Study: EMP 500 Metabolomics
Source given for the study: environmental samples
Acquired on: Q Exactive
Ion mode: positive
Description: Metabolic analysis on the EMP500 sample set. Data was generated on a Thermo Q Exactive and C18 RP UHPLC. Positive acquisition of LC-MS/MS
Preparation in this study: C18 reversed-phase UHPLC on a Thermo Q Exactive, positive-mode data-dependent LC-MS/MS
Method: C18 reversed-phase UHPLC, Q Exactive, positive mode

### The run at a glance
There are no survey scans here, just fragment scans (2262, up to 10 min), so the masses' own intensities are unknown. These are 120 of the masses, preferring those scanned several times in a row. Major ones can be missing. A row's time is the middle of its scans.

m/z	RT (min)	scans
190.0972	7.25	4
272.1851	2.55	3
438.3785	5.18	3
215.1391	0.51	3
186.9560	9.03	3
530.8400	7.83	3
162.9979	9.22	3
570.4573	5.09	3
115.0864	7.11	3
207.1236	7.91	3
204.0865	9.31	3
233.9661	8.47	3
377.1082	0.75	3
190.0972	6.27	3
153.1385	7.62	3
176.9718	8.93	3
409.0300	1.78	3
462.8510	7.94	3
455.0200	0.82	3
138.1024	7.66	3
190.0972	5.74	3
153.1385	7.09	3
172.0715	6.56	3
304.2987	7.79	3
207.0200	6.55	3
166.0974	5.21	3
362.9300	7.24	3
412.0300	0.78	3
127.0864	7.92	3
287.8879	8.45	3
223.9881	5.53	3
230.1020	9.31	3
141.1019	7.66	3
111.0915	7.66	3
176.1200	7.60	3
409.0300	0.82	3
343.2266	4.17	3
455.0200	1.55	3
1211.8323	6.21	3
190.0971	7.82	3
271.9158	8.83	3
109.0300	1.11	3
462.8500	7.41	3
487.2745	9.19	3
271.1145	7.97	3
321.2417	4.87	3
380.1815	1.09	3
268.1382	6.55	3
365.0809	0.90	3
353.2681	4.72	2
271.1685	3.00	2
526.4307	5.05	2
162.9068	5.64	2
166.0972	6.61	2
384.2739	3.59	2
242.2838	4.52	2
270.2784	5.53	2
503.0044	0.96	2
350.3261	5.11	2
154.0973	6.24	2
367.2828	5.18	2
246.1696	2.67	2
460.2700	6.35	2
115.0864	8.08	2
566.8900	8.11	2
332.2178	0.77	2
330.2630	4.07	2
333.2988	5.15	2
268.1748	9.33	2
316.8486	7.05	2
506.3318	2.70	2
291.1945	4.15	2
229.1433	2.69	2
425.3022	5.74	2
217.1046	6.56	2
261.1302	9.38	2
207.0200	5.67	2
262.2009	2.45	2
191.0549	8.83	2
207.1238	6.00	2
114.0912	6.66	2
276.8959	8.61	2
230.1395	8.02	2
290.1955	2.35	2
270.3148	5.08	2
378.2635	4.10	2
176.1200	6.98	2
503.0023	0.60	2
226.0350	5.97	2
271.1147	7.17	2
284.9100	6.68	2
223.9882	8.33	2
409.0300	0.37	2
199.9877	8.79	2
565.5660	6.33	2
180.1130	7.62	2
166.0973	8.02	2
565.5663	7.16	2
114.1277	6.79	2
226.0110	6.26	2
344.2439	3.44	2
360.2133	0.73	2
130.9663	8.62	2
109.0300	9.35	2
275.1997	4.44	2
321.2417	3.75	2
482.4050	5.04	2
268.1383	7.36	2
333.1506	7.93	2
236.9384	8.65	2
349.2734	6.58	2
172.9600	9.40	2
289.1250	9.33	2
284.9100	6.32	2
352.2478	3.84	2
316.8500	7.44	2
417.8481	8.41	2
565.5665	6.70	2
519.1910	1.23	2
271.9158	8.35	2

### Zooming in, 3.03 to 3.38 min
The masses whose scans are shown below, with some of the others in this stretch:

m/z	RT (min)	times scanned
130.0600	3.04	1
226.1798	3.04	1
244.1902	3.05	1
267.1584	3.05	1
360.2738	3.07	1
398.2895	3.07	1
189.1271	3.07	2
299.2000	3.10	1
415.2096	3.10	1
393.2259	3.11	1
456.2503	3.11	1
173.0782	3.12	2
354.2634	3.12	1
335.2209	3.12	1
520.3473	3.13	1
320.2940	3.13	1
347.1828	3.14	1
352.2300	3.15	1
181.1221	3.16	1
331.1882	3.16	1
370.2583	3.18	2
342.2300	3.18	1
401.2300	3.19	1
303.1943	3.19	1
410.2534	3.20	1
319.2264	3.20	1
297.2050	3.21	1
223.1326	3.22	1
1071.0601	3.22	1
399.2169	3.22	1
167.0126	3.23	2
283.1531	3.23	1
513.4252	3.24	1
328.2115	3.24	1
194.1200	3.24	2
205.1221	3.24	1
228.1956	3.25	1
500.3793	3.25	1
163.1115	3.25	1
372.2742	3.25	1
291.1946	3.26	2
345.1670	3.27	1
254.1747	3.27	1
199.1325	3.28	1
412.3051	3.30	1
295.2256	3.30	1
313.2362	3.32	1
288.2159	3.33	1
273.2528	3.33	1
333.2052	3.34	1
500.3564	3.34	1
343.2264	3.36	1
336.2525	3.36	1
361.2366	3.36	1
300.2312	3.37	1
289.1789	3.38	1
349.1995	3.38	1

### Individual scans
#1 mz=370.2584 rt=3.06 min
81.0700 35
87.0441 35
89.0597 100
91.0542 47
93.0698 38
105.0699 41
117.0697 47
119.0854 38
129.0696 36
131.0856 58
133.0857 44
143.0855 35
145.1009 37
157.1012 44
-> Level 3: related to the [M+NH4]+ ion of 7-hydroxy-1,4a-dimethyl-9-oxo-7-propan-2-yl-2,3,4,4b,5,6,10,10a-octahydrophenanthrene-1-carboxylic acid, CC(C)C1(O)C=C2C(=O)CC3C(C)(C(=O)O)CCCC3(C)C2CC1, with +H2O (+18.0106 Da). That gives C20H36NO5+. The scaffold is a hypothesis.
Annotated peaks:
  m/z 81.0700 C6H9+
  m/z 87.0441 C4H7O2+
  m/z 91.0542 C7H7+
  m/z 93.0698 C7H9+
  m/z 105.0699 C8H9+
  m/z 117.0697 C9H9+
  m/z 119.0854 C9H11+
  m/z 129.0696 C10H9+
  m/z 131.0856 C10H11+
  m/z 143.0855 C11H11+
  m/z 145.1009 C11H13+
  m/z 157.1012 C12H13+

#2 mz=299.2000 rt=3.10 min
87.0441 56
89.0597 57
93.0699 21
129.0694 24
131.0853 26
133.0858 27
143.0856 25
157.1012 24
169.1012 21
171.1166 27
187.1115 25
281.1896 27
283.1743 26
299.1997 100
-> Composition C20H27O2+; not identified further.
Annotated peaks:
  m/z 87.0441 C4H7O2+
  m/z 93.0699 C7H9+
  m/z 129.0694 C10H9+
  m/z 131.0853 C10H11+
  m/z 143.0856 C11H11+
  m/z 157.1012 C12H13+
  m/z 169.1012 C13H13+
  m/z 171.1166 C13H15+
  m/z 187.1115 C13H15O+
  m/z 281.1896 C20H25O+ (loss of H2O)
  m/z 299.1997 C20H27O2+ precursor

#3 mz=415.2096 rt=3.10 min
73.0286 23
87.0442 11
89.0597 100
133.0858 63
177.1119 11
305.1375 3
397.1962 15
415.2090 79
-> Tentative composition C22H32NaO6+. Another ion of the same compound would help confirm this.
Annotated peaks:
  m/z 73.0286 C3H5O2+
  m/z 87.0442 C4H7O2+
  m/z 415.2090 C22H32NaO6+ precursor

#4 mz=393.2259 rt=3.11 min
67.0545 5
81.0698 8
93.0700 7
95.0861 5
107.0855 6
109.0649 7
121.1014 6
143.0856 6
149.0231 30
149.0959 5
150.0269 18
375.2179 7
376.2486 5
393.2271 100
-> Ion C22H33O6+, likely [M+H]+ of C22H32O6; structure open.
Annotated peaks:
  m/z 67.0545 C5H7+
  m/z 81.0698 C6H9+
  m/z 93.0700 C7H9+
  m/z 95.0861 C7H11+
  m/z 107.0855 C8H11+
  m/z 109.0649 C7H9O+
  m/z 121.1014 C9H13+
  m/z 143.0856 C11H11+
  m/z 149.0231 C8H5O3+
  m/z 149.0959 C10H13O+
  m/z 375.2179 C22H31O5+ (loss of H2O)
  m/z 393.2271 C22H33O6+ precursor
Chance of each structure for C22H32O6 [M+H]+:
  0.08 10-hydroperoxy-h4-neuroprostane, CCC=CCC1C2CC(OO2)C1C=CC(CC=CCC=CCCC(=O)O)OO
  0.05 11-Hydroperoxy-H4-neuroprostane, CCC=CCC=CCC=CCC(C=CC1C2CC(OO2)C1CCC(=O)O)OO
  0.05 CCC=CCC=CCC=CC=CC1CC(C(CC=CCCC(=O)O)OO)OO1
  0.82 other

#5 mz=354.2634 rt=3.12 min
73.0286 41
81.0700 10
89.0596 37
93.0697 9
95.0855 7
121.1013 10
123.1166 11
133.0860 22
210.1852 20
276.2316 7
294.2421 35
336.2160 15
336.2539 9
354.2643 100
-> Composition C20H36NO4+; not identified further.
Annotated peaks:
  m/z 73.0286 C3H5O2+
  m/z 81.0700 C6H9+
  m/z 93.0697 C7H9+
  m/z 95.0855 C7H11+
  m/z 121.1013 C9H13+
  m/z 123.1166 C9H15+
  m/z 210.1852 C13H24NO+
  m/z 276.2316 C18H30NO+ (loss of C2H6O3)
  m/z 294.2421 C18H32NO2+ (loss of C2H4O2)
  m/z 336.2539 C20H34NO3+ (loss of H2O)
  m/z 354.2643 C20H36NO4+ precursor

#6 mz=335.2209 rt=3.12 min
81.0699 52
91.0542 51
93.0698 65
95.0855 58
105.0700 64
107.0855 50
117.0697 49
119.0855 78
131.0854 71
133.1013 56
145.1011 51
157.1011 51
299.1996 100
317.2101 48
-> Ion C20H31O4+, likely [M+H]+ of C20H30O4; structure open.
Annotated peaks:
  m/z 81.0699 C6H9+
  m/z 91.0542 C7H7+
  m/z 93.0698 C7H9+
  m/z 95.0855 C7H11+
  m/z 105.0700 C8H9+
  m/z 107.0855 C8H11+
  m/z 117.0697 C9H9+
  m/z 119.0855 C9H11+
  m/z 131.0854 C10H11+
  m/z 133.1013 C10H13+
  m/z 145.1011 C11H13+
  m/z 157.1011 C12H13+
  m/z 299.1996 C20H27O2+ (loss of 2 H2O)
  m/z 317.2101 C20H29O3+ (loss of H2O)

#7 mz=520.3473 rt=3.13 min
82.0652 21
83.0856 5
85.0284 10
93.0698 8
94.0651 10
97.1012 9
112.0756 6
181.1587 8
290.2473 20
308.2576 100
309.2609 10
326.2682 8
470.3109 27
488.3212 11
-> Ion C26H50NO9+, likely [M+H]+ of C26H49NO9; structure open.
Annotated peaks:
  m/z 82.0652 C5H8N+
  m/z 83.0856 C6H11+
  m/z 85.0284 C4H5O2+
  m/z 93.0698 C7H9+
  m/z 94.0651 C6H8N+
  m/z 97.1012 C7H13+
  m/z 112.0756 C6H10NO+
  m/z 181.1587 C12H21O+
  m/z 308.2576 C19H34NO2+
  m/z 326.2682 C19H36NO3+
  m/z 470.3109 C25H44NO7+
  m/z 488.3212 C25H46NO8+ (loss of CH4O)

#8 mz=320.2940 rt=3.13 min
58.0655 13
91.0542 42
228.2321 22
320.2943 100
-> Ion C21H38NO+, likely [M]+ of C21H38NO; structure open. Likely class: Benzene and substituted derivatives.
Annotated peaks:
  m/z 58.0655 C3H8N+
  m/z 91.0542 C7H7+
  m/z 228.2321 C14H30NO+ (loss of C7H8)
  m/z 320.2943 C21H38NO+ precursor
Chance of each structure for C21H38NO [M]+:
  0.48 benzyl-(12-hydroxydodecyl)-dimethylazanium, C[N+](C)(CCCCCCCCCCCCO)Cc1ccccc1
  0.12 benzyl-(2-hydroxydodecyl)-dimethylazanium, CCCCCCCCCCC(O)C[N+](C)(C)Cc1ccccc1
  0.10 benzyl-(11-hydroxydodecyl)-dimethylazanium, CC(O)CCCCCCCCCC[N+](C)(C)Cc1ccccc1
  0.30 other

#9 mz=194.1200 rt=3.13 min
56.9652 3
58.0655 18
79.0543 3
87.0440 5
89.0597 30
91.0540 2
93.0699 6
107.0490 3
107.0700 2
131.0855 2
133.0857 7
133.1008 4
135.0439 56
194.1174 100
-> Ion C11H16NO2+, likely [M+H]+ of C11H15NO2; structure open.
Annotated peaks:
  m/z 58.0655 C3H8N+
  m/z 79.0543 C6H7+
  m/z 87.0440 C4H7O2+
  m/z 91.0540 C7H7+
  m/z 93.0699 C7H9+
  m/z 107.0490 C7H7O+ (loss of C4H9NO)
  m/z 131.0855 C10H11+ (loss of CH5NO2)
  m/z 133.1008 C10H13+ (loss of CH3NO2)
  m/z 135.0439 C8H7O2+ (loss of C3H9N)
  m/z 194.1174 C11H16NO2+ precursor
Chance of each structure for C11H15NO2 [M+H]+:
  0.20 Butyl 4-aminobenzoate, CCCCOC(=O)c1ccc(N)cc1
  0.04 pentyl pyridine-4-carboxylate, CCCCCOC(=O)c1ccncc1
  0.76 other

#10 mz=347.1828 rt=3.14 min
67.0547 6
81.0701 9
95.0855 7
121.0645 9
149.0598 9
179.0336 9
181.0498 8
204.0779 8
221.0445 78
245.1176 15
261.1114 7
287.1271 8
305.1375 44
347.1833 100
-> Tentative composition C20H27O5+. A better scan would help confirm this.
Annotated peaks:
  m/z 67.0547 C5H7+
  m/z 81.0701 C6H9+
  m/z 95.0855 C7H11+
  m/z 121.0645 C8H9O+
  m/z 149.0598 C9H9O2+
  m/z 179.0336 C9H7O4+
  m/z 181.0498 C9H9O4+
  m/z 221.0445 C11H9O5+
  m/z 245.1176 C15H17O3+
  m/z 261.1114 C15H17O4+ (loss of C5H10O)
  m/z 287.1271 C17H19O4+ (loss of C3H8O)
  m/z 305.1375 C17H21O5+ (loss of C3H6)
  m/z 347.1833 C20H27O5+ precursor

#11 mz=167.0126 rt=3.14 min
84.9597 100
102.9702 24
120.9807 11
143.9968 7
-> Likely inorganic or metal-containing ion.

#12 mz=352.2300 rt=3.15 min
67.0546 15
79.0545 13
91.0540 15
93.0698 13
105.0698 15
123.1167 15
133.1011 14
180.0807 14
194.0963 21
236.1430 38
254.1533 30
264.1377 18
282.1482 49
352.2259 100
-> By mass alone: 133.1011 C10H13+, 123.1167 C9H15+, 105.0698 C8H9+, 93.0698 C7H9+, 91.0540 C7H7+, 79.0545 C6H7+, 67.0546 C5H7+. No confident formula. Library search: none.

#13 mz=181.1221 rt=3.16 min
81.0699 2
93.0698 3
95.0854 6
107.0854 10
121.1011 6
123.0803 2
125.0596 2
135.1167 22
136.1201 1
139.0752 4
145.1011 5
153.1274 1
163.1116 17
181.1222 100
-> Level 2: Dihydroactinidiolide | C11H16O2 | [M+H]+ | CC1(C)CCCC2(C)OC(=O)C=C12 Regioisomers cannot be ruled out by MS2. Belongs to Organoheterocyclic compounds / Benzofurans.
Annotated peaks:
  m/z 81.0699 C6H9+
  m/z 93.0698 C7H9+ (loss of C4H8O2)
  m/z 95.0854 C7H11+ (loss of C4H6O2)
  m/z 107.0854 C8H11+ (loss of C3H6O2)
  m/z 121.1011 C9H13+ (loss of C2H4O2)
  m/z 123.0803 C8H11O+ (loss of C3H6O)
  m/z 125.0596 C7H9O2+ (loss of C4H8)
  m/z 135.1167 C10H15+ (loss of CH2O2)
  m/z 139.0752 C8H11O2+ (loss of C3H6)
  m/z 145.1011 C11H13+ (loss of 2 H2O)
  m/z 153.1274 C10H17O+ (loss of CO)
  m/z 163.1116 C11H15O+ (loss of H2O)
  m/z 181.1222 C11H17O2+ precursor

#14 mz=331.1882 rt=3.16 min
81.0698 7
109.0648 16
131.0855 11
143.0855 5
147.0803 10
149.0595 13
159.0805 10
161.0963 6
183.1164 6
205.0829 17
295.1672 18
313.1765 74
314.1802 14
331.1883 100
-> Tentative composition C20H27O4+. A better scan would help confirm this.

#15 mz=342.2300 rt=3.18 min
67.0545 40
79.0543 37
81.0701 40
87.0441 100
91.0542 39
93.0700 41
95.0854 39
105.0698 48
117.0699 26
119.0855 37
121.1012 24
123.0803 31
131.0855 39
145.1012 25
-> By mass alone: 131.0855 C10H11+, 123.0803 C8H11O+, 121.1012 C9H13+, 119.0855 C9H11+, 117.0699 C9H9+, 105.0698 C8H9+, 95.0854 C7H11+, 93.0700 C7H9+, 91.0542 C7H7+, 87.0441 C4H7O2+, 81.0701 C6H9+, 79.0543 C6H7+, 67.0545 C5H7+. No confident formula. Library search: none.

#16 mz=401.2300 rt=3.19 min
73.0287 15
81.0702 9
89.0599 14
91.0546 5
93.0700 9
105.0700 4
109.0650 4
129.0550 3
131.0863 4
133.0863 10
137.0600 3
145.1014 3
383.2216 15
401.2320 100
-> Tentative composition C24H33O5+. A better scan would help confirm this.
Annotated peaks:
  m/z 73.0287 C3H5O2+
  m/z 81.0702 C6H9+
  m/z 91.0546 C7H7+
  m/z 93.0700 C7H9+
  m/z 105.0700 C8H9+
  m/z 109.0650 C7H9O+
  m/z 129.0550 C6H9O3+
  m/z 131.0863 C10H11+
  m/z 137.0600 C8H9O2+
  m/z 145.1014 C11H13+
  m/z 383.2216 C24H31O4+ (loss of H2O)
  m/z 401.2320 C24H33O5+ precursor

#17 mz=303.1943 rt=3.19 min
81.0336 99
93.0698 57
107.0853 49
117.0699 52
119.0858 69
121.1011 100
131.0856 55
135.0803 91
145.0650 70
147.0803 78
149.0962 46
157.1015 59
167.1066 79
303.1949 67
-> Composition C19H27O3+; not identified further.
Annotated peaks:
  m/z 81.0336 C5H5O+
  m/z 93.0698 C7H9+
  m/z 107.0853 C8H11+
  m/z 117.0699 C9H9+
  m/z 119.0858 C9H11+
  m/z 121.1011 C9H13+
  m/z 131.0856 C10H11+
  m/z 135.0803 C9H11O+
  m/z 145.0650 C10H9O+
  m/z 147.0803 C10H11O+
  m/z 149.0962 C10H13O+
  m/z 157.1015 C12H13+
  m/z 167.1066 C10H15O2+
  m/z 303.1949 C19H27O3+ precursor

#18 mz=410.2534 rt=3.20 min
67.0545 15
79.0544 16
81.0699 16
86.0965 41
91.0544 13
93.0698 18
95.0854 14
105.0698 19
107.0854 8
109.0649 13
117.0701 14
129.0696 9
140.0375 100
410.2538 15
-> Tentative composition C22H36NO6+.
Annotated peaks:
  m/z 67.0545 C5H7+
  m/z 79.0544 C6H7+
  m/z 81.0699 C6H9+
  m/z 91.0544 C7H7+
  m/z 93.0698 C7H9+
  m/z 95.0854 C7H11+
  m/z 105.0698 C8H9+
  m/z 107.0854 C8H11+
  m/z 109.0649 C7H9O+
  m/z 117.0701 C9H9+
  m/z 129.0696 C10H9+
  m/z 410.2538 C22H36NO6+ precursor

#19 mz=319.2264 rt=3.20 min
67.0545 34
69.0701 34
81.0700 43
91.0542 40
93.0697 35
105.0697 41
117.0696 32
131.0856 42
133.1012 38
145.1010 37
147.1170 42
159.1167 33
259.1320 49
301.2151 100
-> Composition C20H31O3+; not identified further.
Annotated peaks:
  m/z 67.0545 C5H7+
  m/z 69.0701 C5H9+
  m/z 81.0700 C6H9+
  m/z 91.0542 C7H7+
  m/z 93.0697 C7H9+
  m/z 105.0697 C8H9+
  m/z 117.0696 C9H9+
  m/z 131.0856 C10H11+
  m/z 133.1012 C10H13+
  m/z 145.1010 C11H13+
  m/z 147.1170 C11H15+
  m/z 159.1167 C12H15+
  m/z 301.2151 C20H29O2+ (loss of H2O)
Chance of each structure for C20H32O4 [M+H-H2O]+:
  0.43 Prostaglandin A1, CCCCCC(O)C=CC1C=CC(=O)C1CCCCCCC(=O)O
  0.57 other

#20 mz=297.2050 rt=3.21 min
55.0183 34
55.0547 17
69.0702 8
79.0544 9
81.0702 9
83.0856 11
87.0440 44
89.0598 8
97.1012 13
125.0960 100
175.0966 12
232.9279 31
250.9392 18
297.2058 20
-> Tentative composition C17H29O4+.
Annotated peaks:
  m/z 55.0183 C3H3O+
  m/z 55.0547 C4H7+
  m/z 69.0702 C5H9+
  m/z 79.0544 C6H7+
  m/z 81.0702 C6H9+
  m/z 83.0856 C6H11+
  m/z 87.0440 C4H7O2+
  m/z 97.1012 C7H13+
  m/z 125.0960 C8H13O+
  m/z 175.0966 C8H15O4+
  m/z 297.2058 C17H29O4+ precursor
Chance of each structure for C17H28O4 [M+H]+:
  0.14 COC(=O)OCC=C(C)CCC=C(C)CCC1OC1(C)C
  0.07 CC(=O)OCC=C(C)CCC=C(C)CCC(=O)C(C)(C)O
  0.05 O=C1CCC(CCOCOCCC2CCC(=O)CC2)CC1
  0.74 other

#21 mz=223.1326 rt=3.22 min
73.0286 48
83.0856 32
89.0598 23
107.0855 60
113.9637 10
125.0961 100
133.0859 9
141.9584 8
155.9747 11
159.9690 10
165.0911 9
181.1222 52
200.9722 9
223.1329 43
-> Ion C13H19O3+, likely [M+H]+ of C13H18O3; structure open.
Annotated peaks:
  m/z 73.0286 C3H5O2+
  m/z 83.0856 C6H11+
  m/z 107.0855 C8H11+
  m/z 125.0961 C8H13O+ (loss of C5H6O2)
  m/z 165.0911 C10H13O2+ (loss of C3H6O)
  m/z 181.1222 C11H17O2+ (loss of C2H2O)
  m/z 223.1329 C13H19O3+ precursor

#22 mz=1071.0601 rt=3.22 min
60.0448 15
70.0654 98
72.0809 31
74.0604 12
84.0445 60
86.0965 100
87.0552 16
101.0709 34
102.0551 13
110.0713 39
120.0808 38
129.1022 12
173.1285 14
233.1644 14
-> By mass alone: 173.1285 C8H17N2O2+, 129.1022 C6H13N2O+, 120.0808 C8H10N+, 110.0713 C5H8N3+, 102.0551 C4H8NO2+, 101.0709 C4H9N2O+, 87.0552 C3H7N2O+, 86.0965 C5H12N+, 84.0445 C4H6NO+, 74.0604 C3H8NO+, 72.0809 C4H10N+, 70.0654 C4H8N+, 60.0448 C2H6NO+. No confident formula. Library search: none.

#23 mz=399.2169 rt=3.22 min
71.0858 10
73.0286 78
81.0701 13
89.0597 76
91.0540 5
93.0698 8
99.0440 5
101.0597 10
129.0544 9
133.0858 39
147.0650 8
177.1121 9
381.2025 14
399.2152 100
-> Tentative composition C24H31O5+.
Annotated peaks:
  m/z 71.0858 C5H11+
  m/z 73.0286 C3H5O2+
  m/z 81.0701 C6H9+
  m/z 91.0540 C7H7+
  m/z 93.0698 C7H9+
  m/z 99.0440 C5H7O2+
  m/z 101.0597 C5H9O2+
  m/z 129.0544 C6H9O3+
  m/z 147.0650 C6H11O4+
  m/z 399.2152 C24H31O5+ precursor

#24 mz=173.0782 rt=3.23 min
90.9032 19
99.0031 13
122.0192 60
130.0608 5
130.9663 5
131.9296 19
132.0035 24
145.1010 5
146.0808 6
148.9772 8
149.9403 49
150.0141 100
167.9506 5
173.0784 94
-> Tentative composition C6H14NaO4+. A better scan would help confirm this. Much of the strong signal is not assigned to this ion.

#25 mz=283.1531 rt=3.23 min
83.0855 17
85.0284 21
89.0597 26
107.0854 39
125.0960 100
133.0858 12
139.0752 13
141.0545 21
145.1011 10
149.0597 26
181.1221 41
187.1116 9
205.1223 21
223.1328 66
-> Ion C15H23O5+, likely [M+H]+ of C15H22O5; structure open.
Annotated peaks:
  m/z 83.0855 C6H11+
  m/z 85.0284 C4H5O2+
  m/z 89.0597 C4H9O2+
  m/z 107.0854 C8H11+
  m/z 125.0960 C8H13O+
  m/z 133.0858 C6H13O3+
  m/z 139.0752 C8H11O2+
  m/z 141.0545 C7H9O3+
  m/z 145.1011 C11H13+
  m/z 149.0597 C9H9O2+
  m/z 181.1221 C11H17O2+
  m/z 187.1116 C13H15O+
  m/z 205.1223 C13H17O2+ (loss of C2H6O3)
  m/z 223.1328 C13H19O3+ (loss of C2H4O2)

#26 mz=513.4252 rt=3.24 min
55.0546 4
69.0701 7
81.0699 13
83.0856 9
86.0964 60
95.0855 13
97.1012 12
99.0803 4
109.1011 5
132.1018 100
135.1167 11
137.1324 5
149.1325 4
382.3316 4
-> Ion C29H57N2O5+, likely [M+H]+ of C29H56N2O5; structure open. Likely class: Carboxylic acids and derivatives.
Annotated peaks:
  m/z 55.0546 C4H7+
  m/z 69.0701 C5H9+
  m/z 81.0699 C6H9+
  m/z 83.0856 C6H11+
  m/z 86.0964 C5H12N+
  m/z 95.0855 C7H11+
  m/z 97.1012 C7H13+
  m/z 109.1011 C8H13+
  m/z 132.1018 C6H14NO2+
  m/z 135.1167 C10H15+
  m/z 137.1324 C10H17+
  m/z 149.1325 C11H17+
  m/z 382.3316 C23H44NO3+

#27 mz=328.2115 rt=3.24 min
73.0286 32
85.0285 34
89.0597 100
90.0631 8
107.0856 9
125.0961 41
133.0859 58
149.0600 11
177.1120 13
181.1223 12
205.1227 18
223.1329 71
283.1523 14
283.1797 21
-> Ion C17H30NO5+, likely [M+NH4]+ of C17H26O5; structure open.
Annotated peaks:
  m/z 73.0286 C3H5O2+
  m/z 85.0285 C4H5O2+
  m/z 107.0856 C8H11+
  m/z 125.0961 C8H13O+
  m/z 149.0600 C9H9O2+
  m/z 181.1223 C11H17O2+
  m/z 223.1329 C13H19O3+

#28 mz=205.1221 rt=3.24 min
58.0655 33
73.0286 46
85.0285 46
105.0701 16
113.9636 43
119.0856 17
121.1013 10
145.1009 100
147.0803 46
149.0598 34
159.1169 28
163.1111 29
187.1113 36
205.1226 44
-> Elutes with scan 21, and the two masses fit one molecule, C13H18O3, as [M+H]+ there and [M+H-H2O]+ here. The ion is then C13H17O2+.
Annotated peaks:
  m/z 73.0286 C3H5O2+
  m/z 85.0285 C4H5O2+
  m/z 105.0701 C8H9+
  m/z 119.0856 C9H11+ (loss of C4H6O2)
  m/z 121.1013 C9H13+ (loss of C4H4O2)
  m/z 145.1009 C11H13+ (loss of C2H4O2)
  m/z 147.0803 C10H11O+ (loss of C3H6O)
  m/z 149.0598 C9H9O2+ (loss of C4H8)
  m/z 159.1169 C12H15+ (loss of CH2O2)
  m/z 163.1111 C11H15O+ (loss of C2H2O)
  m/z 187.1113 C13H15O+ (loss of H2O)
  m/z 205.1226 C13H17O2+ precursor
Chance of each structure:
  0.10 CC=CC=CC=CC=CC(O)=CC(C)=O as [M+H]+ (in silico)
  0.08 CC(=O)C=C=C1C(C)=CC(=O)CC1(C)C as [M+H]+
  0.04 Heteroplexisolide E, CC(=O)CCC=C1CC(C=C(C)C)OC1=O as [M+H-H2O]+
  0.78 other

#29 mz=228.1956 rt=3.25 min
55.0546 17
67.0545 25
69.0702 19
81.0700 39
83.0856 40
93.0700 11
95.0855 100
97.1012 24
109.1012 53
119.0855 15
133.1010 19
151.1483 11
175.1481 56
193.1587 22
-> Composition C13H26NO2+; not identified further. Likely class: Fatty Acyls.
Annotated peaks:
  m/z 55.0546 C4H7+
  m/z 67.0545 C5H7+
  m/z 69.0702 C5H9+
  m/z 81.0700 C6H9+
  m/z 83.0856 C6H11+
  m/z 93.0700 C7H9+
  m/z 95.0855 C7H11+
  m/z 97.1012 C7H13+
  m/z 109.1012 C8H13+
  m/z 119.0855 C9H11+
  m/z 133.1010 C10H13+
  m/z 151.1483 C11H19+ (loss of C2H7NO2)
  m/z 175.1481 C13H19+ (loss of 2 H2O + NH3)
  m/z 193.1587 C13H21O+ (loss of H2O + NH3)

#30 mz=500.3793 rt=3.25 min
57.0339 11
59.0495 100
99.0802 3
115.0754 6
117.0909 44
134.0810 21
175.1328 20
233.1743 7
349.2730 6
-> Composition C24H54NO9+; not identified further. Likely class: Organooxygen compounds.
Annotated peaks:
  m/z 57.0339 C3H5O+
  m/z 59.0495 C3H7O+
  m/z 115.0754 C6H11O2+
  m/z 117.0909 C6H13O2+
  m/z 175.1328 C9H19O3+
  m/z 233.1743 C12H25O4+

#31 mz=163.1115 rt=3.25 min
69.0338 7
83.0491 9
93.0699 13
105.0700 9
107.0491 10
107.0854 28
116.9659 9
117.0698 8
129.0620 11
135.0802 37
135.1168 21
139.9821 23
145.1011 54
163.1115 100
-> Composition C11H15O+; not identified further.
Annotated peaks:
  m/z 69.0338 C4H5O+ (loss of C7H10)
  m/z 83.0491 C5H7O+ (loss of C6H8)
  m/z 93.0699 C7H9+ (loss of C4H6O)
  m/z 105.0700 C8H9+ (loss of C3H6O)
  m/z 107.0491 C7H7O+ (loss of C4H8)
  m/z 107.0854 C8H11+ (loss of C3H4O)
  m/z 117.0698 C9H9+ (loss of C2H6O)
  m/z 135.0802 C9H11O+ (loss of C2H4)
  m/z 135.1168 C10H15+ (loss of CO)
  m/z 145.1011 C11H13+ (loss of H2O)
  m/z 163.1115 C11H15O+ precursor

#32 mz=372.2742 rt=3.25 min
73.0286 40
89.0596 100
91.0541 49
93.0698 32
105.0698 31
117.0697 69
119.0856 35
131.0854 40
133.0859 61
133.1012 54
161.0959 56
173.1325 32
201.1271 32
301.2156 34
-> Ion C20H38NO5+, likely [M+NH4]+ of C20H34O5; structure open.
Annotated peaks:
  m/z 73.0286 C3H5O2+
  m/z 91.0541 C7H7+
  m/z 93.0698 C7H9+
  m/z 105.0698 C8H9+
  m/z 117.0697 C9H9+
  m/z 119.0856 C9H11+
  m/z 131.0854 C10H11+
  m/z 133.1012 C10H13+
  m/z 161.0959 C11H13O+
  m/z 173.1325 C13H17+
  m/z 201.1271 C14H17O+
  m/z 301.2156 C20H29O2+

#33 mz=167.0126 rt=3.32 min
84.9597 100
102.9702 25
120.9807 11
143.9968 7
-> Likely inorganic or metal-containing ion.

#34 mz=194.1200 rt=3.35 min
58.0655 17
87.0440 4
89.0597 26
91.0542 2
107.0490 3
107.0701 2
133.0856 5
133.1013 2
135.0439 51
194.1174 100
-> Ion C11H16NO2+, likely [M+H]+ of C11H15NO2; structure open.
Annotated peaks:
  m/z 58.0655 C3H8N+
  m/z 87.0440 C4H7O2+
  m/z 107.0490 C7H7O+ (loss of C4H9NO)
  m/z 133.1013 C10H13+ (loss of CH3NO2)
  m/z 135.0439 C8H7O2+ (loss of C3H9N)
  m/z 194.1174 C11H16NO2+ precursor
Chance of each structure for C11H15NO2 [M+H]+:
  0.20 Butyl 4-aminobenzoate, CCCCOC(=O)c1ccc(N)cc1
  0.04 pentyl pyridine-4-carboxylate, CCCCCOC(=O)c1ccncc1
  0.76 other

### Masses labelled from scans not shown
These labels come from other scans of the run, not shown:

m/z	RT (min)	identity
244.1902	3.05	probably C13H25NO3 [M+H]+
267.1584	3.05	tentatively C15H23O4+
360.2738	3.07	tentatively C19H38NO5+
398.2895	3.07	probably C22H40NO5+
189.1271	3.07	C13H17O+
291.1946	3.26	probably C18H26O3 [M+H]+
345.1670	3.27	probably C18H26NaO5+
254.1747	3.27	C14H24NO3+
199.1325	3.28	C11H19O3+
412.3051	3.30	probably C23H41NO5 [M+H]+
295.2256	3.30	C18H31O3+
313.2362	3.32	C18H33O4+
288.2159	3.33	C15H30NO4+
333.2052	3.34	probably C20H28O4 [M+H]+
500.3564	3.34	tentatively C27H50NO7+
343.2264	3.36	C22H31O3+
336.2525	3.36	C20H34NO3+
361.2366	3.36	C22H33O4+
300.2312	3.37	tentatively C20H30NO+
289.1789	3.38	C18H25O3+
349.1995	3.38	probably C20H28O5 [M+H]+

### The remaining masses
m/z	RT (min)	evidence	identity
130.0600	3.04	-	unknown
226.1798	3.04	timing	probably [M+H-H2O]+ of the molecule that gives 244.1902 (C13H25NO3)
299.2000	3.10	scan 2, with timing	probably [M+H-2H2O]+ of the molecule that gives 335.2209 (C20H30O4)
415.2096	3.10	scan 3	tentatively C22H32NaO6+
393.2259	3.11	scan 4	probably C22H32O6 [M+H]+
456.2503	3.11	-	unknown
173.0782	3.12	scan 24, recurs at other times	tentatively C6H14NaO4+ (the spectrum may be mixed) (perhaps background, or a peak's tail)
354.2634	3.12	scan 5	C20H36NO4+
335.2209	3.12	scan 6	probably C20H30O4 [M+H]+
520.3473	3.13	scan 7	probably C26H49NO9 [M+H]+
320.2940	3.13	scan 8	probably C21H38NO [M]+
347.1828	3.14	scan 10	tentatively C20H27O5+
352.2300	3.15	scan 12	unknown
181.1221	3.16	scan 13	putatively Dihydroactinidiolide, C11H16O2 [M+H]+
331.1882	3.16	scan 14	tentatively C20H27O4+
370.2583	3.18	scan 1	C20H36NO5+
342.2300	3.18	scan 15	unknown
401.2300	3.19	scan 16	tentatively C24H33O5+
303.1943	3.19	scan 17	C19H27O3+
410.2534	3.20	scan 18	tentatively C22H36NO6+
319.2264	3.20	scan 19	C20H31O3+
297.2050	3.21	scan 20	tentatively C17H29O4+
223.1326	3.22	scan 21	probably C13H18O3 [M+H]+
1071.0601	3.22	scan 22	unknown
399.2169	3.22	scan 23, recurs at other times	tentatively C24H31O5+ (perhaps background, or a peak's tail)
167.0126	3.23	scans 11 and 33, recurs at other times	probably an inorganic or metal-containing ion (perhaps background, or a peak's tail)
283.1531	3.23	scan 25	probably C15H22O5 [M+H]+
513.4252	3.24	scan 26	probably C29H56N2O5 [M+H]+
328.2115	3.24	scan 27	probably C17H26O5 [M+NH4]+
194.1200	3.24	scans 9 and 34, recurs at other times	probably C11H15NO2 [M+H]+ (perhaps background, or a peak's tail)
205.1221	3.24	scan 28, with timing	probably [M+H-H2O]+ of the molecule that gives 223.1326 (C13H18O3)
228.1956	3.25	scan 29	C13H26NO2+
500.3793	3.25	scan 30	C24H54NO9+
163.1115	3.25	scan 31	C11H15O+
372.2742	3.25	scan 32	probably C20H34O5 [M+NH4]+
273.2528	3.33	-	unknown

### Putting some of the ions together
- At 3.05 min, 2 masses probably come from one molecule, C13H25NO3: 244.1902 [M+H]+ and 226.1798 [M+H-H2O]+.
- At 3.12 min, 2 masses probably come from one molecule, C20H30O4: 335.2209 [M+H]+ and 299.2000 [M+H-2H2O]+.
- At 3.22 min, 2 masses probably come from one molecule, C13H18O3: 223.1326 [M+H]+ and 205.1221 [M+H-H2O]+.